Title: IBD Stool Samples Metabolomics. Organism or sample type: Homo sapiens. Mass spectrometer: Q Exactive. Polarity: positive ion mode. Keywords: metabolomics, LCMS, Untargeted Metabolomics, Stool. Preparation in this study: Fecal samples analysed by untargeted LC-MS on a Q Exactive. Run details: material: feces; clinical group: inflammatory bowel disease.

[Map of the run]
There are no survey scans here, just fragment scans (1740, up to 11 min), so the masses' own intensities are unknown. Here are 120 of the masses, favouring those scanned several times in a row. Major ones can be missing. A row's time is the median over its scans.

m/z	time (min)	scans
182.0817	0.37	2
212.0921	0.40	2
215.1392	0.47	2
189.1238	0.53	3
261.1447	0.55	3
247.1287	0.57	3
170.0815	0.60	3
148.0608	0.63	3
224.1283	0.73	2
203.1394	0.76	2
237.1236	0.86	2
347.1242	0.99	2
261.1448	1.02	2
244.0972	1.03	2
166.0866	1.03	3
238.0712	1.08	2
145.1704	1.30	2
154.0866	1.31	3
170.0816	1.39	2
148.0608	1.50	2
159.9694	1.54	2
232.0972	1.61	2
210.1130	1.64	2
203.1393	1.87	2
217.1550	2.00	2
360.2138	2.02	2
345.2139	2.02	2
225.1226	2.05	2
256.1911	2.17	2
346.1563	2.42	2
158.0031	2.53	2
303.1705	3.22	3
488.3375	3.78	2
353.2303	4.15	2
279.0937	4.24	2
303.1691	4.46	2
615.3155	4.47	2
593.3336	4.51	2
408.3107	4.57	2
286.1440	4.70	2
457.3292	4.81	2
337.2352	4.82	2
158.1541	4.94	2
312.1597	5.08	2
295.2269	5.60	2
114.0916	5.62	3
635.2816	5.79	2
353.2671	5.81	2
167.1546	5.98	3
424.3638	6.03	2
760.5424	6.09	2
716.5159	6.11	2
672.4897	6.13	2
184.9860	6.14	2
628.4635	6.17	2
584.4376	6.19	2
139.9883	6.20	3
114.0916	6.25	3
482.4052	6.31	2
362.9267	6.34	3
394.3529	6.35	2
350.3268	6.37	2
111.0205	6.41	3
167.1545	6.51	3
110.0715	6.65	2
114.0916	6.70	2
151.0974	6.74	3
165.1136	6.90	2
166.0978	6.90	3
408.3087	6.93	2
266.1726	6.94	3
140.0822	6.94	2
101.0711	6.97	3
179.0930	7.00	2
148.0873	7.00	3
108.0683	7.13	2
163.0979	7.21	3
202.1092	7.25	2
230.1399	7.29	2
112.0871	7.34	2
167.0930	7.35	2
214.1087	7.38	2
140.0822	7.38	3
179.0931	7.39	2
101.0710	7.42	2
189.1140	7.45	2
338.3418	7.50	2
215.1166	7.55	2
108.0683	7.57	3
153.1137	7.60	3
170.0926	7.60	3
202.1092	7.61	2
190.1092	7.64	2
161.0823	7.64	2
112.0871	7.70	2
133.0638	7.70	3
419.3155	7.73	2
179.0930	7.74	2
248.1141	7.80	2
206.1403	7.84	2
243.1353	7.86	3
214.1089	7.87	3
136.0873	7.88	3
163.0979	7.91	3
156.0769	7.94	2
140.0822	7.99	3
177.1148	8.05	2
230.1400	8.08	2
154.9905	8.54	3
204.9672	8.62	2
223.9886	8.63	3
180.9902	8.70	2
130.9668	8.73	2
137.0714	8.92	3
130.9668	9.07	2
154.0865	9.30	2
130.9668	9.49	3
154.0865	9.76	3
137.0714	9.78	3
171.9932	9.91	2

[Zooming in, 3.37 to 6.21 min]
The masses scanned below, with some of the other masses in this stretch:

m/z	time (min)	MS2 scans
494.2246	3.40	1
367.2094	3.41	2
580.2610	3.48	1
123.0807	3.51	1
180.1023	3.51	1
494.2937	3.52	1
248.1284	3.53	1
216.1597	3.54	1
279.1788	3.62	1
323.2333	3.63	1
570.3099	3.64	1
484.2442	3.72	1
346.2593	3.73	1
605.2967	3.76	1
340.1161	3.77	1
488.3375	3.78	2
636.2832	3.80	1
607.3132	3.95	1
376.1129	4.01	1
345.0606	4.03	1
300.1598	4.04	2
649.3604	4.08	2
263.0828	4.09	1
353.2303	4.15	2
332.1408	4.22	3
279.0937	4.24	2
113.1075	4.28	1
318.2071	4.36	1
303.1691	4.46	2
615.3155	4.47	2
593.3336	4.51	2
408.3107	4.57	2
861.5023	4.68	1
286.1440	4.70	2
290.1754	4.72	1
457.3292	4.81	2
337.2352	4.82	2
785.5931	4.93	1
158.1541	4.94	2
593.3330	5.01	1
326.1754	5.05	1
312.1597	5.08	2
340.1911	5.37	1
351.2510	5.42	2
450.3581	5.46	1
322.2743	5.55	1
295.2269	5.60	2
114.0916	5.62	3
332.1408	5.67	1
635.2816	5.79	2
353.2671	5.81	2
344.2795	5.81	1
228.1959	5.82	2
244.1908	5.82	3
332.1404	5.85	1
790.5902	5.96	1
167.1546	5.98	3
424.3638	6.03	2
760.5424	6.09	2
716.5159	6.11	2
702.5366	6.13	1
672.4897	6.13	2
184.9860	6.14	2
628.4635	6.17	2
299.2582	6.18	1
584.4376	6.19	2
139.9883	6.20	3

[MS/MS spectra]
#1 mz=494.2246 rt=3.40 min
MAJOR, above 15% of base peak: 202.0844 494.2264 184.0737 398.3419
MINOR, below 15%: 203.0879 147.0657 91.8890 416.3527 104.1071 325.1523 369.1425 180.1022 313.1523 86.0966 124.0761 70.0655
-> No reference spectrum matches. Formula: undetermined. Small ions: 147.0657 C6H11O4+, 104.1071 C5H14NO+.

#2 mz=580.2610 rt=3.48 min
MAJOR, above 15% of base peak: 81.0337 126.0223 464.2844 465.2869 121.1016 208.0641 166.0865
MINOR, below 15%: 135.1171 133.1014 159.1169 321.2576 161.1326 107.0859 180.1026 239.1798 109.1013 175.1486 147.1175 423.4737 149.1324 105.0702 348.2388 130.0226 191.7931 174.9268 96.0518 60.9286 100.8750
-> C26H46NO9S2+; most likely C26H45NO9S2 as [M+H]+. No structure assigned. Confidence 0.73. Likely class: Steroids and steroid derivatives.
Candidates for C26H45NO9S2 [M+H]+, with the chance of each:
Taurochenodeoxycholic acid 7-sulfate, CC(CCC(=O)NCCS(=O)(=O)O)C1CCC2C3C(OS(=O)(=O)O)CC4CC(O)CCC4(C)C3CCC12C (0.14)
Taurochenodeoxycholic acid 3-sulfate, CC(CCC(=O)NCCS(=O)(=O)O)C1CCC2C3C(O)CC4CC(OS(=O)(=O)O)CCC4(C)C3CCC12C (0.06)
something else (0.80)
Fragment ions:
81.0337: C5H5O+
105.0702: C8H9+
107.0859: C8H11+
109.1013: C8H13+
121.1016: C9H13+
126.0223: C2H8NO3S+
133.1014: C10H13+
135.1171: C10H15+
147.1175: C11H15+
149.1324: C11H17+
159.1169: C12H15+
161.1326: C12H17+
166.0865: C9H12NO2+
175.1486: C13H19+
180.1026: C10H14NO2+
208.0641: C7H14NO4S+
239.1798: C18H23+
321.2576: C24H33+

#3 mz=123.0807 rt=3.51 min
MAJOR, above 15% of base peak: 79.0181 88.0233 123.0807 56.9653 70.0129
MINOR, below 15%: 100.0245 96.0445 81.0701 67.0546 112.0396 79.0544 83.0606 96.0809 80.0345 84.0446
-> C8H11O+; most likely C8H10O as [M+H]+. No structure assigned. Confidence 0.99.
Fragment ions:
67.0546: C5H7+ (loss of C3H4O)
79.0181: C5H3O+ (loss of C3H8)
79.0544: C6H7+ (loss of C2H4O)
81.0701: C6H9+ (loss of C2H2O)
123.0807: C8H11O+ (precursor)

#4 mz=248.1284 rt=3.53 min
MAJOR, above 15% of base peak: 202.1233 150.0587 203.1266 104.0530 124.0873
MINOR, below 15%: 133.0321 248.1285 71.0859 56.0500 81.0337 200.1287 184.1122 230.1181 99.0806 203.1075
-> C14H18NO3+; most likely C14H17NO3 as [M+H]+. No structure assigned. Confidence 0.88. Likely class: Carboxylic acids and derivatives.
Fragment ions:
56.0500: C3H6N+
71.0859: C5H11+
81.0337: C5H5O+
202.1233: C13H16NO+ (loss of CH2O2)
248.1285: C14H18NO3+ (precursor)

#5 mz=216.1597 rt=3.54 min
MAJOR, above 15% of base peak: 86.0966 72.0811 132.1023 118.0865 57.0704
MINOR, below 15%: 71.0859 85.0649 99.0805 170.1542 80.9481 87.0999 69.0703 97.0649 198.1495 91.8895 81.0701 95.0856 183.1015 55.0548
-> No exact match. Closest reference: a known compound, CCCC(NC(=O)CC)C(=O)O ([M+H]+ 174.1125), shifted by +42.0470 (+C3H6). (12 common, 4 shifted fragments) Ion C11H22NO3+, neutral C11H21NO3. The link is tentative.
Fragment ions:
55.0548: C4H7+
57.0704: C4H9+
69.0703: C5H9+
72.0811: C4H10N+
85.0649: C5H9O+
86.0966: C5H12N+
95.0856: C7H11+
97.0649: C6H9O+
99.0805: C6H11O+
118.0865: C5H12NO2+ (loss of C6H10O)
132.1023: C6H14NO2+ (loss of C5H8O)
170.1542: C10H20NO+ (loss of CH2O2)
198.1495: C11H20NO2+ (loss of H2O)

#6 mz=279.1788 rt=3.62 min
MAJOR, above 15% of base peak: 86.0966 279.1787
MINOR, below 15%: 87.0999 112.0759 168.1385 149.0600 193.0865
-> [M+H]+ of C16H23NO3, probably O=C(CCCCc1ccc(O)c(O)c1)N1CCCCC1. Confidence 0.70. Likely class: Piperidines. The selected precursor is its M+1 isotope peak.

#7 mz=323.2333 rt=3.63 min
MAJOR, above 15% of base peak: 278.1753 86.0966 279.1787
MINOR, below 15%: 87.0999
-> Formula C18H30N2O3 ([M+H]+), rings plus double bonds: 5. No structure assigned.
Fragment ions:
86.0966: C5H12N+
278.1753: C16H24NO3+ (loss of C2H7N)

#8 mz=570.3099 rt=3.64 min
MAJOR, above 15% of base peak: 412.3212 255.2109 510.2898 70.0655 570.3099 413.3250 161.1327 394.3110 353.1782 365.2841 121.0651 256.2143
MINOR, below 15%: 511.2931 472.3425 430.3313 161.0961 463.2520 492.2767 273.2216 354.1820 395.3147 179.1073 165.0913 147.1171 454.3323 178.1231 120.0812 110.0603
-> C29H48NO8S+; most likely C29H47NO8S as [M+H]+. No structure assigned. Confidence 0.92.
Fragment ions:
70.0655: C4H8N+
110.0603: C6H8NO+
120.0812: C8H10N+
121.0651: C8H9O+
147.1171: C11H15+
161.0961: C11H13O+
161.1327: C12H17+
165.0913: C10H13O2+
178.1231: C11H16NO+
179.1073: C11H15O2+
255.2109: C19H27+
273.2216: C19H29O+
353.1782: C19H29O4S+
365.2841: C26H37O+
394.3110: C27H40NO+
412.3212: C27H42NO2+
430.3313: C27H44NO3+
463.2520: C26H39O5S+
472.3425: C29H46NO4+ (loss of H2O4S)
510.2898: C27H44NO6S+ (loss of C2H4O2)
570.3099: C29H48NO8S+ (precursor)

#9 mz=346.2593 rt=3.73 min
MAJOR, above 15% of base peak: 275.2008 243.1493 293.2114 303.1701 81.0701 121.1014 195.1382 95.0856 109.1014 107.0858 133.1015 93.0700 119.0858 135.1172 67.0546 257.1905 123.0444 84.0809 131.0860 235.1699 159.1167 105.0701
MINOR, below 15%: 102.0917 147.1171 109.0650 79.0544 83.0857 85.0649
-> C18H36NO5+; most likely C18H32O5 as [M+NH4]+. No structure assigned. Confidence 0.94. Likely class: Fatty Acyls.
Fragment ions:
67.0546: C5H7+
79.0544: C6H7+
81.0701: C6H9+
83.0857: C6H11+
85.0649: C5H9O+
93.0700: C7H9+
95.0856: C7H11+
105.0701: C8H9+
107.0858: C8H11+
109.0650: C7H9O+
109.1014: C8H13+
119.0858: C9H11+
121.1014: C9H13+
123.0444: C7H7O2+
131.0860: C10H11+
133.1015: C10H13+
135.1172: C10H15+
147.1171: C11H15+
159.1167: C12H15+
235.1699: C15H23O2+
257.1905: C18H25O+
275.2008: C18H27O2+
293.2114: C18H29O3+ (loss of 2 H2O + NH3)

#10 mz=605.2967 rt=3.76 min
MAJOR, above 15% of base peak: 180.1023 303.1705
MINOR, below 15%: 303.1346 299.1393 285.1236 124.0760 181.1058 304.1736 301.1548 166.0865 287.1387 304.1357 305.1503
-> Ion formula C33H41N4O7+; adduct and structure open. Confidence 0.90. Likely class: Tetrapyrroles and derivatives.
Fragment ions:
124.0760: C7H10NO+
166.0865: C9H12NO2+
180.1023: C10H14NO2+
285.1236: C16H17N2O3+
287.1387: C16H19N2O3+
299.1393: C17H19N2O3+
301.1548: C17H21N2O3+
303.1346: C16H19N2O4+
303.1705: C17H23N2O3+

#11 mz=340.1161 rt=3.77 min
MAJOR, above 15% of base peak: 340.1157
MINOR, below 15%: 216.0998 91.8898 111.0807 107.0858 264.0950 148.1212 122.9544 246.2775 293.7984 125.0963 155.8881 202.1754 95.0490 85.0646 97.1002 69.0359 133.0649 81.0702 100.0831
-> Best ion formula, uncertain: C17H19NNaO5+. Another ion of the same compound would help confirm this.

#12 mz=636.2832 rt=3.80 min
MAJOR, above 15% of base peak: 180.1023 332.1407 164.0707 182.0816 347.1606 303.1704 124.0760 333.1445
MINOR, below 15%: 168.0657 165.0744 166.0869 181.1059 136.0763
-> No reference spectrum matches. Formula: undetermined. Small ions: 168.0657 C8H10NO3+, 124.0760 C7H10NO+.

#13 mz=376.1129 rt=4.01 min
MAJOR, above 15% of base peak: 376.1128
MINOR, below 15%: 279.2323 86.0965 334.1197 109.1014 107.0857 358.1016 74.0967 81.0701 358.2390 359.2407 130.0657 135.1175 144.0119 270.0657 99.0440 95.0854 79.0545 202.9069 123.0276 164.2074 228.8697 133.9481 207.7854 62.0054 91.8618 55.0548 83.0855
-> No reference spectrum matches. Formula: undetermined. Mass differences fit H2O to 358.1016. Small ions: 135.1175 C10H15+, 130.0657 C9H8N+, 109.1014 C8H13+, 107.0857 C8H11+, 99.0440 C5H7O2+, 95.0854 C7H11+, 86.0965 C5H12N+, 83.0855 C6H11+, 81.0701 C6H9+, 79.0545 C6H7+, 74.0967 C4H12N+, 55.0548 C4H7+. Possible markers: 130.0657 (indole methylene), 86.0965 (leucine or isoleucine immonium).

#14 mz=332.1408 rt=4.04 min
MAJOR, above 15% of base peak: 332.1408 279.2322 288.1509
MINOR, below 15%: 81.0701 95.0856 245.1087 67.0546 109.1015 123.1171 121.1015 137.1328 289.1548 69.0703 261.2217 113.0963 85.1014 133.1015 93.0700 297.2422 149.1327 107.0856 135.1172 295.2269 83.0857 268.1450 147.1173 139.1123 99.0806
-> C17H19FN3O3+; most likely C17H18FN3O3 as [M+H]+. No structure assigned. Confidence 0.98.
Fragment ions:
67.0546: C5H7+
69.0703: C5H9+
81.0701: C6H9+
83.0857: C6H11+
85.1014: C6H13+
93.0700: C7H9+
95.0856: C7H11+
99.0806: C6H11O+
107.0856: C8H11+
109.1015: C8H13+
113.0963: C7H13O+
121.1015: C9H13+
123.1171: C9H15+
133.1015: C10H13+
135.1172: C10H15+
139.1123: C9H15O+
147.1173: C11H15+
149.1327: C11H17+
268.1450: C16H18N3O+ (loss of CHFO2)
288.1509: C16H19FN3O+ (loss of CO2)
332.1408: C17H19FN3O3+ (precursor)

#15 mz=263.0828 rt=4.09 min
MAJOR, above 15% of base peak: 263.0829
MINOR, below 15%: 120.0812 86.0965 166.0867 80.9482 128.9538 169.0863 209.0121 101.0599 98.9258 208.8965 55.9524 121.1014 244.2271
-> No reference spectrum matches. Formula: undetermined. Small ions: 121.1014 C9H13+, 86.0965 C5H12N+. Possible markers: 86.0965 (leucine or isoleucine immonium).

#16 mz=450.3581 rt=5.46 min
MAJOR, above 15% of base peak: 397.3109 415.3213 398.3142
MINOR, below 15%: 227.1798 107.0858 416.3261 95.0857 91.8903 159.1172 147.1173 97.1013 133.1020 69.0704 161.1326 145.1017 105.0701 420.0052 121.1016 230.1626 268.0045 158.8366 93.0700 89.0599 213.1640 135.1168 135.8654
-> C27H48NO4+; most likely C27H44O4 as [M+NH4]+. No structure assigned. Confidence 0.85.
Candidates for C27H44O4 [M+NH4]+, with the chance of each:
3beta,7alpha-Dihydroxy-5-cholestenoate, CC(CCCC(C)C1CCC2C3C(O)C=C4CC(O)CCC4(C)C3CCC12C)C(=O)O (0.17)
CC(CCCC(C)C1CCC2C3=CCC4CC(O)CCC4(C)C3CC(O)C21C)C(=O)O (in silico) (0.03)
something else (0.80)
Fragment ions:
69.0704: C5H9+
93.0700: C7H9+
95.0857: C7H11+
97.1013: C7H13+
105.0701: C8H9+
107.0858: C8H11+
121.1016: C9H13+
133.1020: C10H13+
135.1168: C10H15+
145.1017: C11H13+
147.1173: C11H15+
159.1172: C12H15+
161.1326: C12H17+
213.1640: C16H21+
227.1798: C17H23+
397.3109: C27H41O2+ (loss of 2 H2O + NH3)
415.3213: C27H43O3+ (loss of H2O + NH3)

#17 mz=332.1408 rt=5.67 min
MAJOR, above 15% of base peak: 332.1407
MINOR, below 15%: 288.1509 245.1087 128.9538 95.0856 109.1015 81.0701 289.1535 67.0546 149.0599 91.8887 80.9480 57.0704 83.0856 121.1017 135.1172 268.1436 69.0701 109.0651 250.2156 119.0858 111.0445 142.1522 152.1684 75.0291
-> C17H19FN3O3+; most likely C17H18FN3O3 as [M+H]+. No structure assigned. Confidence 0.96. Likely class: Quinolines and derivatives.
Fragment ions:
57.0704: C4H9+
67.0546: C5H7+
69.0701: C5H9+
81.0701: C6H9+
83.0856: C6H11+
95.0856: C7H11+
109.0651: C7H9O+
109.1015: C8H13+
119.0858: C9H11+
135.1172: C10H15+
149.0599: C9H9O2+
288.1509: C16H19FN3O+ (loss of CO2)
332.1407: C17H19FN3O3+ (precursor)

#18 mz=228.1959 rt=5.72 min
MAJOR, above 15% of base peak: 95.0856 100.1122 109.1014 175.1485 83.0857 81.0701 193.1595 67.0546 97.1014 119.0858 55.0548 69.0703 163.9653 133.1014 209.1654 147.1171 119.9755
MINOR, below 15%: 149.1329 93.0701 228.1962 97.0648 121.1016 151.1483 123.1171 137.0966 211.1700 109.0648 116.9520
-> Ion formula C13H26NO2+; adduct and structure open. Confidence 1.00.
Fragment ions:
55.0548: C4H7+
67.0546: C5H7+
69.0703: C5H9+
81.0701: C6H9+
83.0857: C6H11+
93.0701: C7H9+
95.0856: C7H11+
97.0648: C6H9O+
97.1014: C7H13+
100.1122: C6H14N+
109.0648: C7H9O+
109.1014: C8H13+
119.0858: C9H11+
121.1016: C9H13+
123.1171: C9H15+
133.1014: C10H13+
147.1171: C11H15+
149.1329: C11H17+
151.1483: C11H19+ (loss of C2H7NO2)
175.1485: C13H19+ (loss of 2 H2O + NH3)
193.1595: C13H21O+ (loss of H2O + NH3)
211.1700: C13H23O2+ (loss of NH3)
228.1962: C13H26NO2+ (precursor)

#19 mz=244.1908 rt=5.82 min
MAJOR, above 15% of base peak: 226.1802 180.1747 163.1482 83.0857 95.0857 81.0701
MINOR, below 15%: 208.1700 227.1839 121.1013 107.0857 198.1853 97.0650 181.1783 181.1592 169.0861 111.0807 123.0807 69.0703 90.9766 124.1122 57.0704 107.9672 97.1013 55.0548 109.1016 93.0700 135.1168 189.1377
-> C13H26NO3+; most likely C13H25NO3 as [M+H]+. No structure assigned. Confidence 0.96. Likely class: Fatty Acyls.
Candidates for C13H25NO3 [M+H]+, with the chance of each:
13-amino-13-oxotridecanoic acid, NC(=O)CCCCCCCCCCCC(=O)O (in silico) (0.21)
something else (0.79)
Fragment ions:
55.0548: C4H7+
57.0704: C4H9+
69.0703: C5H9+
81.0701: C6H9+
83.0857: C6H11+
93.0700: C7H9+
95.0857: C7H11+
97.0650: C6H9O+
97.1013: C7H13+
107.0857: C8H11+
109.1016: C8H13+
111.0807: C7H11O+
121.1013: C9H13+
123.0807: C8H11O+
124.1122: C8H14N+
163.1482: C12H19+
180.1747: C12H22N+ (loss of CH2O2 + H2O)
181.1592: C12H21O+ (loss of CH5NO2)
198.1853: C12H24NO+ (loss of CH2O2)
208.1700: C13H22NO+ (loss of 2 H2O)
226.1802: C13H24NO2+ (loss of H2O)

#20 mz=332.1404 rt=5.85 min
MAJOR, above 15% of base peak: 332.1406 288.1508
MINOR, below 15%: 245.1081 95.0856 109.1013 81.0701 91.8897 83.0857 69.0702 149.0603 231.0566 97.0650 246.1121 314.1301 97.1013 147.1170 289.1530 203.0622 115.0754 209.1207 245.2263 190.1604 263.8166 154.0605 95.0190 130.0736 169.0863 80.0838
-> C17H19FN3O3+; most likely C17H18FN3O3 as [M+H]+. No structure assigned. Confidence 1.00. Likely class: Quinolines and derivatives.
Fragment ions:
69.0702: C5H9+
81.0701: C6H9+
83.0857: C6H11+
95.0856: C7H11+
97.0650: C6H9O+
97.1013: C7H13+
109.1013: C8H13+
115.0754: C6H11O2+
147.1170: C11H15+
154.0605: C6H8N3O2+
169.0863: C9H13O3+
203.0622: C11H8FN2O+
231.0566: C12H8FN2O2+
288.1508: C16H19FN3O+ (loss of CO2)
314.1301: C17H17FN3O2+ (loss of H2O)
332.1406: C17H19FN3O3+ (precursor)

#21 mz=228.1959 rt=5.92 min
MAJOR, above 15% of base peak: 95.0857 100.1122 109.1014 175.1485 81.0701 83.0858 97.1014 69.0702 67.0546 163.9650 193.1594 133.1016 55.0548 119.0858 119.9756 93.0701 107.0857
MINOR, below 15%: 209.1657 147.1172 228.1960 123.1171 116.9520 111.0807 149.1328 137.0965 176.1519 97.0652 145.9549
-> Ion formula C13H26NO2+; adduct and structure open. Confidence 1.00.
Fragment ions:
55.0548: C4H7+
67.0546: C5H7+
69.0702: C5H9+
81.0701: C6H9+
83.0858: C6H11+
93.0701: C7H9+
95.0857: C7H11+
97.0652: C6H9O+
97.1014: C7H13+
100.1122: C6H14N+
107.0857: C8H11+
109.1014: C8H13+
111.0807: C7H11O+
119.0858: C9H11+
123.1171: C9H15+
133.1016: C10H13+
147.1172: C11H15+
149.1328: C11H17+
175.1485: C13H19+ (loss of 2 H2O + NH3)
193.1594: C13H21O+ (loss of H2O + NH3)
228.1960: C13H26NO2+ (precursor)

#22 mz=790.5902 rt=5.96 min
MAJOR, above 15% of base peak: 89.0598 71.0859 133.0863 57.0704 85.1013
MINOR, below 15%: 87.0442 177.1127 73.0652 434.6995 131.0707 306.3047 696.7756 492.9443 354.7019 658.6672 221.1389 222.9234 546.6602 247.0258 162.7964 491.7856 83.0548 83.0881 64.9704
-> C39H84NO14+; most likely C39H80O14 as [M+NH4]+. No structure assigned. Confidence 0.86. Likely class: Organooxygen compounds.
Candidates for C39H80O14 [M+NH4]+, with the chance of each:
CCCCCCCCCCCCCOCCOCCOCCOCCOCCOCCOCCOCCOCCOCCOCCOCCOCCO (0.26)
CC(C)CCCCCCCCCCOCCOCCOCCOCCOCCOCCOCCOCCOCCOCCOCCOCCOCCO (0.05)
something else (0.69)
Fragment ions:
57.0704: C4H9+
71.0859: C5H11+
73.0652: C4H9O+
85.1013: C6H13+
87.0442: C4H7O2+
89.0598: C4H9O2+
131.0707: C6H11O3+
133.0863: C6H13O3+
177.1127: C8H17O4+
221.1389: C10H21O5+

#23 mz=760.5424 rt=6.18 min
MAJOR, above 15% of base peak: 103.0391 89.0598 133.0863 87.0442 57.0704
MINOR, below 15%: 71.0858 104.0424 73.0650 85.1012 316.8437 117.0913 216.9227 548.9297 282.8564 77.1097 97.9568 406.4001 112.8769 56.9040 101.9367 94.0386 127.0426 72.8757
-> Tentatively CCCCCCCCCCCCCOCCOCCOCCOCCOCCOCCOCCOCCOCCOCCOCCOCC(=O)O or a related isomer (C37H74O14, [M+NH4]+). Confidence 0.54. Likely class: Carboxylic acids and derivatives.
Fragment ions:
57.0704: C4H9+
71.0858: C5H11+
73.0650: C4H9O+
85.1012: C6H13+
87.0442: C4H7O2+
89.0598: C4H9O2+
103.0391: C4H7O3+
117.0913: C6H13O2+
133.0863: C6H13O3+

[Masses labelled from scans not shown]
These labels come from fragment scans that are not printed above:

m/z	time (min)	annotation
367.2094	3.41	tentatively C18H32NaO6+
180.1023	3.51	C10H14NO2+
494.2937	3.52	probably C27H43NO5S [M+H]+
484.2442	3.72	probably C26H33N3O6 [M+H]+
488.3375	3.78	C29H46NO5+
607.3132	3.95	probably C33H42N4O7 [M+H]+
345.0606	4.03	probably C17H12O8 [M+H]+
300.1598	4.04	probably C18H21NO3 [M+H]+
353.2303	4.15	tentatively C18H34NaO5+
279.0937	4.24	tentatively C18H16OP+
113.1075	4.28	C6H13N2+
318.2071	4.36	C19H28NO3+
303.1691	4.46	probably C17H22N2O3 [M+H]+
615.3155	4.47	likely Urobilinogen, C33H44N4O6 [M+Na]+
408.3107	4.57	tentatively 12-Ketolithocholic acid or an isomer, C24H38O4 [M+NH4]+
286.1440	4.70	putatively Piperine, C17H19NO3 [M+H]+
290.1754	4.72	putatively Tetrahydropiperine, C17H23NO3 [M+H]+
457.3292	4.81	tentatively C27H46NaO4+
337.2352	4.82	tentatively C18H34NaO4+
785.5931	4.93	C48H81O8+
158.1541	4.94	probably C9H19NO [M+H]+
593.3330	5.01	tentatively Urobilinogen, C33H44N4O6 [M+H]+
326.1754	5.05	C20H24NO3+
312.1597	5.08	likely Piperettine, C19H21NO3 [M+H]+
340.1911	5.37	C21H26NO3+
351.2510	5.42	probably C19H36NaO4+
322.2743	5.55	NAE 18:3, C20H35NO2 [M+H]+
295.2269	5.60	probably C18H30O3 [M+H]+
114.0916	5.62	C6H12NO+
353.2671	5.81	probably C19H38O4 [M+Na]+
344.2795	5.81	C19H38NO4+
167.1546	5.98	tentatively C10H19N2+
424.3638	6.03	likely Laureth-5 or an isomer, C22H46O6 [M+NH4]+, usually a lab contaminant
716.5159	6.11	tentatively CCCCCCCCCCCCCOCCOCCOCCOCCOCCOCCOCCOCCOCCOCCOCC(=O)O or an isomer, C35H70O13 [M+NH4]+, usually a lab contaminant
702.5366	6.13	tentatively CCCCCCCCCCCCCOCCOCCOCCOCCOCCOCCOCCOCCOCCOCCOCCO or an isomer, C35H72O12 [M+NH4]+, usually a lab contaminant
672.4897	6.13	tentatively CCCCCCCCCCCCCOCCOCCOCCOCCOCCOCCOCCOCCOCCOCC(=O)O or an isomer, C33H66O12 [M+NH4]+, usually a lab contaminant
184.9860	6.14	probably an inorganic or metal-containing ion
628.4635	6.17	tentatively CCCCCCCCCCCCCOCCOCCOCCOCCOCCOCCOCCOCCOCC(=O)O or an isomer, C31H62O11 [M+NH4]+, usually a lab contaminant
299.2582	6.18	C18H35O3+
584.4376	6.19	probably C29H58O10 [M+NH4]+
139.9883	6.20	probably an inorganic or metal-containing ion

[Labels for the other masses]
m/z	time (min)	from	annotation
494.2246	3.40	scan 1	unknown
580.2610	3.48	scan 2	probably C26H45NO9S2 [M+H]+
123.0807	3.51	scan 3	probably C8H10O [M+H]+
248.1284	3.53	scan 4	probably C14H17NO3 [M+H]+
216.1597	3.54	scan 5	probably C11H21NO3 [M+H]+
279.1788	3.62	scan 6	perhaps an isotope peak of C16H24NO3+
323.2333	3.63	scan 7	probably C18H30N2O3 [M+H]+
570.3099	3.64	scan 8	probably C29H47NO8S [M+H]+
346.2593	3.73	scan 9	probably C18H32O5 [M+NH4]+
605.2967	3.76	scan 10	C33H41N4O7+
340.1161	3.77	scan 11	tentatively C17H19NNaO5+
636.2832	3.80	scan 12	unknown
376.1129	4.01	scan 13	unknown
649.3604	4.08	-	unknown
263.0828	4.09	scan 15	unknown
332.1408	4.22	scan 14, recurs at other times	probably C17H18FN3O3 [M+H]+ (perhaps background, or a peak's tail)
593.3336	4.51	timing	probably [M+H]+ of the molecule that gives 615.3155 (likely Urobilinogen)
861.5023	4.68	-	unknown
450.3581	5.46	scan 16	probably C27H44O4 [M+NH4]+
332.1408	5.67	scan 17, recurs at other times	probably C17H18FN3O3 [M+H]+ (perhaps background, or a peak's tail)
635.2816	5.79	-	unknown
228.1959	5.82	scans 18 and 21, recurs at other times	C13H26NO2+ (perhaps background, or a peak's tail)
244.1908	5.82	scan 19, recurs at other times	probably C13H25NO3 [M+H]+ (perhaps background, or a peak's tail)
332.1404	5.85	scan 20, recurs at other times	probably C17H18FN3O3 [M+H]+ (perhaps background, or a peak's tail)
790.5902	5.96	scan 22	probably C39H80O14 [M+NH4]+
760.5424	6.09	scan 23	tentatively CCCCCCCCCCCCCOCCOCCOCCOCCOCCOCCOCCOCCOCCOCCOCCOCC(=O)O or an isomer, C37H74O14 [M+NH4]+, usually a lab contaminant

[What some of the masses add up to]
- At 4.47 min, 2 masses probably come from one molecule, likely Urobilinogen (C33H44N4O6): 615.3155 [M+Na]+ and 593.3336 [M+H]+.